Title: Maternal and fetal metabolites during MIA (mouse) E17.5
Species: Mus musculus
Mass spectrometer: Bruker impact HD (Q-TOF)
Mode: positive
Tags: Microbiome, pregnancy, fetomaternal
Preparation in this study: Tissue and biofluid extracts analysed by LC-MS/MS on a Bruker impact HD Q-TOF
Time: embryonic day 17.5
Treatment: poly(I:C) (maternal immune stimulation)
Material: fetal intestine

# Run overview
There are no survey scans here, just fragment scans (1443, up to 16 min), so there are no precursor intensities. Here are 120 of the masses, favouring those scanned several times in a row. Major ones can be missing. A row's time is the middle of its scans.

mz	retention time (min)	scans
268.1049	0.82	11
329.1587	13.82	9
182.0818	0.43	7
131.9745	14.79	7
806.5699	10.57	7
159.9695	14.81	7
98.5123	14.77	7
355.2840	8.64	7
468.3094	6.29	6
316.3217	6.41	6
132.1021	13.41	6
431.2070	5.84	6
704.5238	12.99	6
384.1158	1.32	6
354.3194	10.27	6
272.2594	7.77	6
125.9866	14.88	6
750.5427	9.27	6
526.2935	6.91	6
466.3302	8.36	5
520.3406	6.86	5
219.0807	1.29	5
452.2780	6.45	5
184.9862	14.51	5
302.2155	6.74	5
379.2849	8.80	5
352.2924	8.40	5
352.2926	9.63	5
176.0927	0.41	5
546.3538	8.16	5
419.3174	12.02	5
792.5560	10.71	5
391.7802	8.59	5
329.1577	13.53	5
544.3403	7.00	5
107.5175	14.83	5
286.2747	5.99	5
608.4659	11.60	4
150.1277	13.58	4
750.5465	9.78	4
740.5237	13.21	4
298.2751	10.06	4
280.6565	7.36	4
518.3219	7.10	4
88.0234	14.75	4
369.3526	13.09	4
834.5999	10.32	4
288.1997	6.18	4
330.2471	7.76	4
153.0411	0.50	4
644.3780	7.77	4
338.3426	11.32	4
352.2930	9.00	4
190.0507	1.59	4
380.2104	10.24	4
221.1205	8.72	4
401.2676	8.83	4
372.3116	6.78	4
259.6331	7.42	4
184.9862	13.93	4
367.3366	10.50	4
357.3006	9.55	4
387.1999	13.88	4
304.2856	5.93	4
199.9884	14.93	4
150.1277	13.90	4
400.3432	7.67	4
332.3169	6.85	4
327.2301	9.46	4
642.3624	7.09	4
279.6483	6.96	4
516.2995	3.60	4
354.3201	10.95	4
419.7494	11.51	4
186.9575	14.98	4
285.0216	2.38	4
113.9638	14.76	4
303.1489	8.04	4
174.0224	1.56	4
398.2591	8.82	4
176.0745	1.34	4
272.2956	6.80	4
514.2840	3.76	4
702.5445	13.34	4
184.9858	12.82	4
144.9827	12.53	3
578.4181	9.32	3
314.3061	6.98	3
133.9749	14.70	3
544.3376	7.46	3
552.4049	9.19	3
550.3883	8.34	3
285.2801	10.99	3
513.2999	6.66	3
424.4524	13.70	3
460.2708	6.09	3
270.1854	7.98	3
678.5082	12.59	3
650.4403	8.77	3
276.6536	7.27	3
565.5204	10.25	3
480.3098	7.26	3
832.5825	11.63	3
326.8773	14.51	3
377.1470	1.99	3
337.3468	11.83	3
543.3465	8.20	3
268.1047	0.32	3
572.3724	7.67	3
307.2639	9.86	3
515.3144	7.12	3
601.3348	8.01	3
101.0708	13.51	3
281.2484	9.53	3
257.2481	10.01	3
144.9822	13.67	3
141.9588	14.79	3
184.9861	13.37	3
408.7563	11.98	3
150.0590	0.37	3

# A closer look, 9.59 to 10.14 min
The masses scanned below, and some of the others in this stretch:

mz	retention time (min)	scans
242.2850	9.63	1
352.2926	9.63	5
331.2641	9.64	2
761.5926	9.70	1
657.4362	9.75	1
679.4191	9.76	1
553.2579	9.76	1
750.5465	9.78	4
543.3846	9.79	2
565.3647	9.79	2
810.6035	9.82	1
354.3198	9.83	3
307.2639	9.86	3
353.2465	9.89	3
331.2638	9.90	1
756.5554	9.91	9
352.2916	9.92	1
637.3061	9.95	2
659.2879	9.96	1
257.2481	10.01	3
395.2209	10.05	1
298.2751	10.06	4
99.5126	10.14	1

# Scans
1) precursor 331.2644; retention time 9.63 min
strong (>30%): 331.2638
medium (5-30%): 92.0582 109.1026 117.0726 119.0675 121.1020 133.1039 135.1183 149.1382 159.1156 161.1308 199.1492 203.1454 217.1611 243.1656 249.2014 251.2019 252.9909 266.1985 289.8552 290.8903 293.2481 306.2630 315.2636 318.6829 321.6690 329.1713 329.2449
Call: Ion formula probably C22H35O2+.

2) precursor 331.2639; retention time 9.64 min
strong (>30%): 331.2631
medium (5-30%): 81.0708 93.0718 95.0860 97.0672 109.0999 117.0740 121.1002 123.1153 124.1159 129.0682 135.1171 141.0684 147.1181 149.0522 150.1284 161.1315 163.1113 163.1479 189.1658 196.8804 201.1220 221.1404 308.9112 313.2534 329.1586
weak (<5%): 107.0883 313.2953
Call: Ion formula C22H35O2+; adduct and structure open.

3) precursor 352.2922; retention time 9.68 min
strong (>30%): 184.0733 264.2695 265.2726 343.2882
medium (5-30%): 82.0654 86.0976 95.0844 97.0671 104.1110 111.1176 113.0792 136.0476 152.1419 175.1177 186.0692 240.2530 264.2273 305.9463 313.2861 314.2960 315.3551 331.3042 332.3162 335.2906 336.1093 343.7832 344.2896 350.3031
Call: Small ions: 111.1176 C8H15+, 82.0654 C5H8N+. No confident formula. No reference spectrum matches.

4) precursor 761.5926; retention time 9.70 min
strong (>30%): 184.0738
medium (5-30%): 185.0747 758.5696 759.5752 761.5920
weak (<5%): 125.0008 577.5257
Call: Probably PC 34:1, C42H82NO8P, as [M+H]+. What was isolated is the M+1 isotope of that ion.

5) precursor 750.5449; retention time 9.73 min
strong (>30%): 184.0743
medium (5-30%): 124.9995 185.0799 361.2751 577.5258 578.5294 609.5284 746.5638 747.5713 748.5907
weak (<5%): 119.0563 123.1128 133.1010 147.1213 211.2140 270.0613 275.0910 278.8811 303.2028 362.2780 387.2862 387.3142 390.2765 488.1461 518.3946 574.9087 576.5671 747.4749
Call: Ion formula probably C43H77NO7P+. Likely class: Glycerophospholipids.
Peaks:
- 609.5284 C41H69O3+
- 577.5258 C40H67NO+•
- 390.2765 C20H41NO4P+
- 361.2751 C23H37O3+
- 184.0743 C5H15NO4P+
- 124.9995 C2H6O4P+

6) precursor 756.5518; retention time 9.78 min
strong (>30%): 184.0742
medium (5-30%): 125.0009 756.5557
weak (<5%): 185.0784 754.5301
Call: Fragments are those of a phosphatidylcholine. Mass fits PC 34:3, C42H78NO8P, as [M+H]+. Only the total of carbons and double bonds is known.
Peaks:
- 756.5557 C42H79NO8P+ (precursor)
- 184.0742 C5H15NO4P+
- 125.0009 C2H6O4P+

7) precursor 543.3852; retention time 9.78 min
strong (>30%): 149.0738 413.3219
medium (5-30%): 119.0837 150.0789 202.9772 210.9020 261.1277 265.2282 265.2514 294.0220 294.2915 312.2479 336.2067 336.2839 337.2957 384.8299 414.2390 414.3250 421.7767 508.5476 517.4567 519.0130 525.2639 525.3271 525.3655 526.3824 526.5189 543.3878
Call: No confident formula. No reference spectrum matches.

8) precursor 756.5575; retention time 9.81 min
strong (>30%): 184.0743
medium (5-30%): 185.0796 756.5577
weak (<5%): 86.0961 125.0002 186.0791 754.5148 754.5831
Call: PC 34:3, C42H78NO8P, [M+H]+; phosphatidylcholine by its class-specific fragments.
Peaks:
- 756.5577 C42H79NO8P+ (precursor)
- 184.0743 C5H15NO4P+
- 125.0002 C2H6O4P+

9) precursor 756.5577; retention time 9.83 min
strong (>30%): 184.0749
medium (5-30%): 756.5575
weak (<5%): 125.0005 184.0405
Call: [M+H]+ of PC 34:3, C42H78NO8P (rule-based lipid annotation).
Peaks:
- 756.5575 C42H79NO8P+ (precursor)
- 125.0005 C2H6O4P+

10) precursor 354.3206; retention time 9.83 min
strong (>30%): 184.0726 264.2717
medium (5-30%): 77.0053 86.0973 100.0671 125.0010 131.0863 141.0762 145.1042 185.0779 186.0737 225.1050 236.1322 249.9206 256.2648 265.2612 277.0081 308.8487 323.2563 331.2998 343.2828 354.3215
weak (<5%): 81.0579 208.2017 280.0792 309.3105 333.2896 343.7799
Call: Small ions: 131.0863 C10H11+, 86.0973 C5H12N+. No confident formula. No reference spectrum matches.

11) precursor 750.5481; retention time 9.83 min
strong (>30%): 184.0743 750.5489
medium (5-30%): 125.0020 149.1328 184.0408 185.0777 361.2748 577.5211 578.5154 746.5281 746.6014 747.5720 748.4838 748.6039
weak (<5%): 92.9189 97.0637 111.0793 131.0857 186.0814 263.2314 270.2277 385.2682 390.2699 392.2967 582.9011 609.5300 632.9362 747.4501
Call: Ion formula probably C40H81NO7PS+. Likely class: Glycerophospholipids.
Peaks:
- 750.5489 C40H81NO7PS+ (precursor)
- 609.5300 C38H73O3S+
- 578.5154 C36H68NO4+
- 577.5211 C37H69O4+
- 390.2699 C20H40NO4S+
- 361.2748 C23H37O3+
- 184.0743 C5H15NO4P+
- 149.1328 C11H17+
- 131.0857 C10H11+

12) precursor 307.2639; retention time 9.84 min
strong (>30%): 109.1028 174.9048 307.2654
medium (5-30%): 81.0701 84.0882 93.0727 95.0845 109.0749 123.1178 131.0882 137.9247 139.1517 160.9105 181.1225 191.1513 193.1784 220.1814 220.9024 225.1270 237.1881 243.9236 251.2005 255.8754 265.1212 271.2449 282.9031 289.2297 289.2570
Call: Ion formula C20H35O2+; adduct and structure open.

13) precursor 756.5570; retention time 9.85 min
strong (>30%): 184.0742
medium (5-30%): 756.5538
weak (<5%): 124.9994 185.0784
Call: [M+H]+ of PC 34:3, C42H78NO8P (rule-based lipid annotation). Sum composition; the individual chains are not resolved.
Peaks:
- 756.5538 C42H79NO8P+ (precursor)
- 184.0742 C5H15NO4P+

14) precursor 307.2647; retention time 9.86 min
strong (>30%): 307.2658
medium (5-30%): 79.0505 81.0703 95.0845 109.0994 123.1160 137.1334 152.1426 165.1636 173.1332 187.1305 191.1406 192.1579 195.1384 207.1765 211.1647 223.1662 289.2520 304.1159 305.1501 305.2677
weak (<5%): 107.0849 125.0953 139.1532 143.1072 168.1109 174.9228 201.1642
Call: Ion formula C20H35O2+; adduct and structure open.

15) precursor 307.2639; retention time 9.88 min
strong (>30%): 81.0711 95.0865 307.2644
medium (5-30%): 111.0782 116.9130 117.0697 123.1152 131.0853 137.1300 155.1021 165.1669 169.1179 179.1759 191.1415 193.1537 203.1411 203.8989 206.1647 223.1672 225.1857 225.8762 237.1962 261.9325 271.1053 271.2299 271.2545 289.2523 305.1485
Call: A weak lead: FA 20:3, C20H34O2, [M+H]+.

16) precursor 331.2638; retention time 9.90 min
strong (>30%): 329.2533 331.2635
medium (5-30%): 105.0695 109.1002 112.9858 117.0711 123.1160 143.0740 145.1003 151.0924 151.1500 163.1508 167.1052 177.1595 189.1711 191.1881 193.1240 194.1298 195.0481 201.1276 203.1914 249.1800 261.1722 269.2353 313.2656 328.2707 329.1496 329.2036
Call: Ion formula probably C22H35O2+.

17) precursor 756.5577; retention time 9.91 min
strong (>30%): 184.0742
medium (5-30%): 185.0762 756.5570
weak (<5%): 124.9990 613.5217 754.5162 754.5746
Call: Level 3: PC 34:3 | C42H78NO8P | [M+H]+. Sum composition; the individual chains are not resolved.
Peaks:
- 756.5570 C42H79NO8P+ (precursor)
- 184.0742 C5H15NO4P+

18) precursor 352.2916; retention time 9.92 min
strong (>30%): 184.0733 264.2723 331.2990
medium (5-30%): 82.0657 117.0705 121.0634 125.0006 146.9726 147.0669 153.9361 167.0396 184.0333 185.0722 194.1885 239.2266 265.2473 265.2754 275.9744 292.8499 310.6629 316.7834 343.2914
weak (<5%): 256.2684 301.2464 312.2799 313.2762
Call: Small ions: 117.0705 C9H9+, 82.0657 C5H8N+. No confident formula. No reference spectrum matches.

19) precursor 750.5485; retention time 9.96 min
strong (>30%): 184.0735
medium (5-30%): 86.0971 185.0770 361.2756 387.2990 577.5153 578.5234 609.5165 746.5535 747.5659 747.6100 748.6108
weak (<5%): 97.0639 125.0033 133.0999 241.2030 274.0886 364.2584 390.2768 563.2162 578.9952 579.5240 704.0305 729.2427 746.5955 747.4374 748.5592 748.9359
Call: Tentatively palmitoyl monothiophosphatidylcholine, CCCCCCCCCCCCCCCC(=O)OCC(COP(=O)([O-])OCC[N+](C)(C)C)SC(=O)CCCCCCCCCCCCCCC or a related isomer (C40H80NO7PS, [M+H]+).
Peaks:
- 361.2756 C23H37O3+
- 274.0886 C8H21NO5PS+
- 184.0735 C5H15NO4P+
- 86.0971 C5H12N+

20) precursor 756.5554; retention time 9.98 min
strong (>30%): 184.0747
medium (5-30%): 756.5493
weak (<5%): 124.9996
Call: Lipid: PC 34:3 (C42H78NO8P, [M+H]+). Sum composition; the individual chains are not resolved.
Peaks:
- 756.5493 C42H79NO8P+ (precursor)
- 184.0747 C5H15NO4P+

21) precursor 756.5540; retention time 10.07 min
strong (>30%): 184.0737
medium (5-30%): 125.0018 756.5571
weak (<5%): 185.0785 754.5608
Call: Level 3: PC 34:3 | C42H78NO8P | [M+H]+. Sum composition; the individual chains are not resolved.
Peaks:
- 756.5571 C42H79NO8P+ (precursor)
- 184.0737 C5H15NO4P+

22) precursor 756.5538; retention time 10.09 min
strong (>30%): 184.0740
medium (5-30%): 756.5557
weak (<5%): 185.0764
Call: Lipid: PC 34:3 (C42H78NO8P, [M+H]+). Only the total of carbons and double bonds is known.
Peaks:
- 756.5557 C42H79NO8P+ (precursor)
- 184.0740 C5H15NO4P+

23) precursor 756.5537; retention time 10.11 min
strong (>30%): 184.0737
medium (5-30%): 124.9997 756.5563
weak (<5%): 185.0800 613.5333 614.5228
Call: PC 34:3, C42H78NO8P, [M+H]+; phosphatidylcholine by its class-specific fragments. Sum composition; the individual chains are not resolved.
Peaks:
- 756.5563 C42H79NO8P+ (precursor)
- 184.0737 C5H15NO4P+
- 124.9997 C2H6O4P+

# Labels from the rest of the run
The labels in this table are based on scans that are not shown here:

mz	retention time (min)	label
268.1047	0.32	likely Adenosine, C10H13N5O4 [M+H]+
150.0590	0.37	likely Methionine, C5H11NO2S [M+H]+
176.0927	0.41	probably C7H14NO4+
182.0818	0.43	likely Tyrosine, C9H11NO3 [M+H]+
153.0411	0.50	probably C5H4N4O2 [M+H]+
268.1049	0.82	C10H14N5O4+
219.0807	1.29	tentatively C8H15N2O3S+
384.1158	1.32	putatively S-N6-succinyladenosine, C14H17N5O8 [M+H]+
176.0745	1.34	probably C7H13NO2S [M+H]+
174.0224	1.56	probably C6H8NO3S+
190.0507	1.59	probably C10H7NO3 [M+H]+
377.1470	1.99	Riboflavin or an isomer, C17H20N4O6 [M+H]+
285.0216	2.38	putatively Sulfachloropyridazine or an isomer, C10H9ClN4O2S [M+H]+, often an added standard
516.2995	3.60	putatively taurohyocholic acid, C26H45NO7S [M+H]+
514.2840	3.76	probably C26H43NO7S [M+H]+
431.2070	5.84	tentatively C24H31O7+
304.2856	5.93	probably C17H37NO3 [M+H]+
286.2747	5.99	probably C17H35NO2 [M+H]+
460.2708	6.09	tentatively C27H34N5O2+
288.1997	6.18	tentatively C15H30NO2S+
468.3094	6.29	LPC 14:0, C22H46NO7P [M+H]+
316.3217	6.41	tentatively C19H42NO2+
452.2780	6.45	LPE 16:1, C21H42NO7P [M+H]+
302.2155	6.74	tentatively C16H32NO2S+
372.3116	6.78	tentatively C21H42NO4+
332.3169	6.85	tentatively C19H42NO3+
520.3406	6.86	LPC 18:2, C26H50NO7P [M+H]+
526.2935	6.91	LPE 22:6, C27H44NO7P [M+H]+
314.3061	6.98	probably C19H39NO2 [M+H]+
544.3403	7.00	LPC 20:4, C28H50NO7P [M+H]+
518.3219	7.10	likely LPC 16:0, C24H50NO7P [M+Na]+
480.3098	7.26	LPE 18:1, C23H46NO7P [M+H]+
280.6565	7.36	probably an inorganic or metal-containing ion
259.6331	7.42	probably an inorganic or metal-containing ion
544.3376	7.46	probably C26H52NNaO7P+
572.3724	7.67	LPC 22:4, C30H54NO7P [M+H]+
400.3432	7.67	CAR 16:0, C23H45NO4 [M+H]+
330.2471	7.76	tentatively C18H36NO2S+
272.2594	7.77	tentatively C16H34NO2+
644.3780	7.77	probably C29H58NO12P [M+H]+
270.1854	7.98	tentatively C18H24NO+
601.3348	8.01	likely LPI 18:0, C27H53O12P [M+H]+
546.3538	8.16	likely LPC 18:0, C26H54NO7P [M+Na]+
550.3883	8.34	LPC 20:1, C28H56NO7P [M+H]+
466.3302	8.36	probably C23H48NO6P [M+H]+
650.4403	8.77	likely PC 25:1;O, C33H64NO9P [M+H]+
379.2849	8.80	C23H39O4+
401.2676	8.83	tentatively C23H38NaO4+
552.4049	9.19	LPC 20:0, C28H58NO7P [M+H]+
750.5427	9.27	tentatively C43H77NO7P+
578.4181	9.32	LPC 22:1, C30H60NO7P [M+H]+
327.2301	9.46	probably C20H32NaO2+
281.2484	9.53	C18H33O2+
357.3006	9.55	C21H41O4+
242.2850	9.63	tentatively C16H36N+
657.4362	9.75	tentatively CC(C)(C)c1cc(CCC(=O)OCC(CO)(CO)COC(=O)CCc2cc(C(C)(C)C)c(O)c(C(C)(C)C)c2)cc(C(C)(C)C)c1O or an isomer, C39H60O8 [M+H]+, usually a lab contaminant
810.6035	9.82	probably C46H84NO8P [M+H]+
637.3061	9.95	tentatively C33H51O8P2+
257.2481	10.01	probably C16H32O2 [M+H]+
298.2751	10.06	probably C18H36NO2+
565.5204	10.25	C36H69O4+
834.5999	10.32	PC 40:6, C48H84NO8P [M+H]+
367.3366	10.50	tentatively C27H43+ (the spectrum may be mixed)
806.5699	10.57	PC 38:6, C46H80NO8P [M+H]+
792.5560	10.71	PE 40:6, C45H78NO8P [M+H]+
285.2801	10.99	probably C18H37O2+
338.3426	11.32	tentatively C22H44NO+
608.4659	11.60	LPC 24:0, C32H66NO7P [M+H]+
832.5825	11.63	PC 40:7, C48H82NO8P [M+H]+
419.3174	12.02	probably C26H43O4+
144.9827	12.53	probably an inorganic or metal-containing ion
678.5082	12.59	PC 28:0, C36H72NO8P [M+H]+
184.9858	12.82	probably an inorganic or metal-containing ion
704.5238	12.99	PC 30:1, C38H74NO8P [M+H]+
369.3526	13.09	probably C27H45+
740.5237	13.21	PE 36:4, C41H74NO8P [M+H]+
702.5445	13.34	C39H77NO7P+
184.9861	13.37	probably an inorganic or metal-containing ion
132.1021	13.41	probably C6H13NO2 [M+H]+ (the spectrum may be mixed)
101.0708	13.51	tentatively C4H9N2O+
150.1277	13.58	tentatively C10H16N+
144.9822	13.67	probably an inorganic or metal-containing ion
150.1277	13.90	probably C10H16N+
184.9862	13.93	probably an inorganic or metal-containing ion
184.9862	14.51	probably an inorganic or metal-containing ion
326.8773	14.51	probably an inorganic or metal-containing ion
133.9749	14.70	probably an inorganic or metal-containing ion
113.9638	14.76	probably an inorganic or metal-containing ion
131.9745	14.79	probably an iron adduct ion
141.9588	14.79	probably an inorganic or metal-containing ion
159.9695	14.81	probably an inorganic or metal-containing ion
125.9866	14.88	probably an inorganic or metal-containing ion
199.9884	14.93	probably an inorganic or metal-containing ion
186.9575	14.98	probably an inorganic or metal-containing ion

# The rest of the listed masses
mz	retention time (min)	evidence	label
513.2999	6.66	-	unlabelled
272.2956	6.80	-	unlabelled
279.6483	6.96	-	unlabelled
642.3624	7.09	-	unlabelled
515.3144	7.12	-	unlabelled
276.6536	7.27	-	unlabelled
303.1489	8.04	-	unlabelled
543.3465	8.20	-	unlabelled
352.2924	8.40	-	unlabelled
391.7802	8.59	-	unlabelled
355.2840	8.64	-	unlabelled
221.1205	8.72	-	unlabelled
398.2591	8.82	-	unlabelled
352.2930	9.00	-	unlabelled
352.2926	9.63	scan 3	unlabelled
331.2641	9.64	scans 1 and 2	tentatively C22H35O2+
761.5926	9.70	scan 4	perhaps an isotope peak of C42H83NO8P+
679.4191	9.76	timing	probably [M+Na]+ of the molecule that gives 657.4362 (C39H60O8), usually a lab contaminant
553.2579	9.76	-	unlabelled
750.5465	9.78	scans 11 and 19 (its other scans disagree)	tentatively palmitoyl monothiophosphatidylcholine or an isomer, C40H80NO7PS [M+H]+
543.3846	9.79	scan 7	unlabelled
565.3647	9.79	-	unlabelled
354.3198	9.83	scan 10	unlabelled
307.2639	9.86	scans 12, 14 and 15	tentatively FA 20:3, C20H34O2 [M+H]+
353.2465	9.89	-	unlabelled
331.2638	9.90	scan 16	tentatively C22H35O2+
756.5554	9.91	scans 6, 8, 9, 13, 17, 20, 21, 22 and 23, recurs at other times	PC 34:3, C42H78NO8P [M+H]+ (perhaps background, or a peak's tail)
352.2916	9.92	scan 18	unlabelled
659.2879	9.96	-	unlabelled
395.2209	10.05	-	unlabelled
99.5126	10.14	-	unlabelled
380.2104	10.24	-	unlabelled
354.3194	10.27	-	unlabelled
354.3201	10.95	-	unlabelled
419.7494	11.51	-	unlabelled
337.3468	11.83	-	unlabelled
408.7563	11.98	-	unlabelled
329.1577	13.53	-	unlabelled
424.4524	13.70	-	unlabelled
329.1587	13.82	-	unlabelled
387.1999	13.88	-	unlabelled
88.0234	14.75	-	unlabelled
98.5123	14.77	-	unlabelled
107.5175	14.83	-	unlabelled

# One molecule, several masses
- At 9.75 min, 2 masses probably come from one molecule, tentatively CC(C)(C)c1cc(CCC(=O)OCC(CO)(CO)COC(=O)CCc2cc(C(C)(C)C)c(O)c(C(C)(C)C)c2)cc(C(C)(C)C)c1O or an isomer (C39H60O8), usually a lab contaminant: 657.4362 [M+H]+ and 679.4191 [M+Na]+.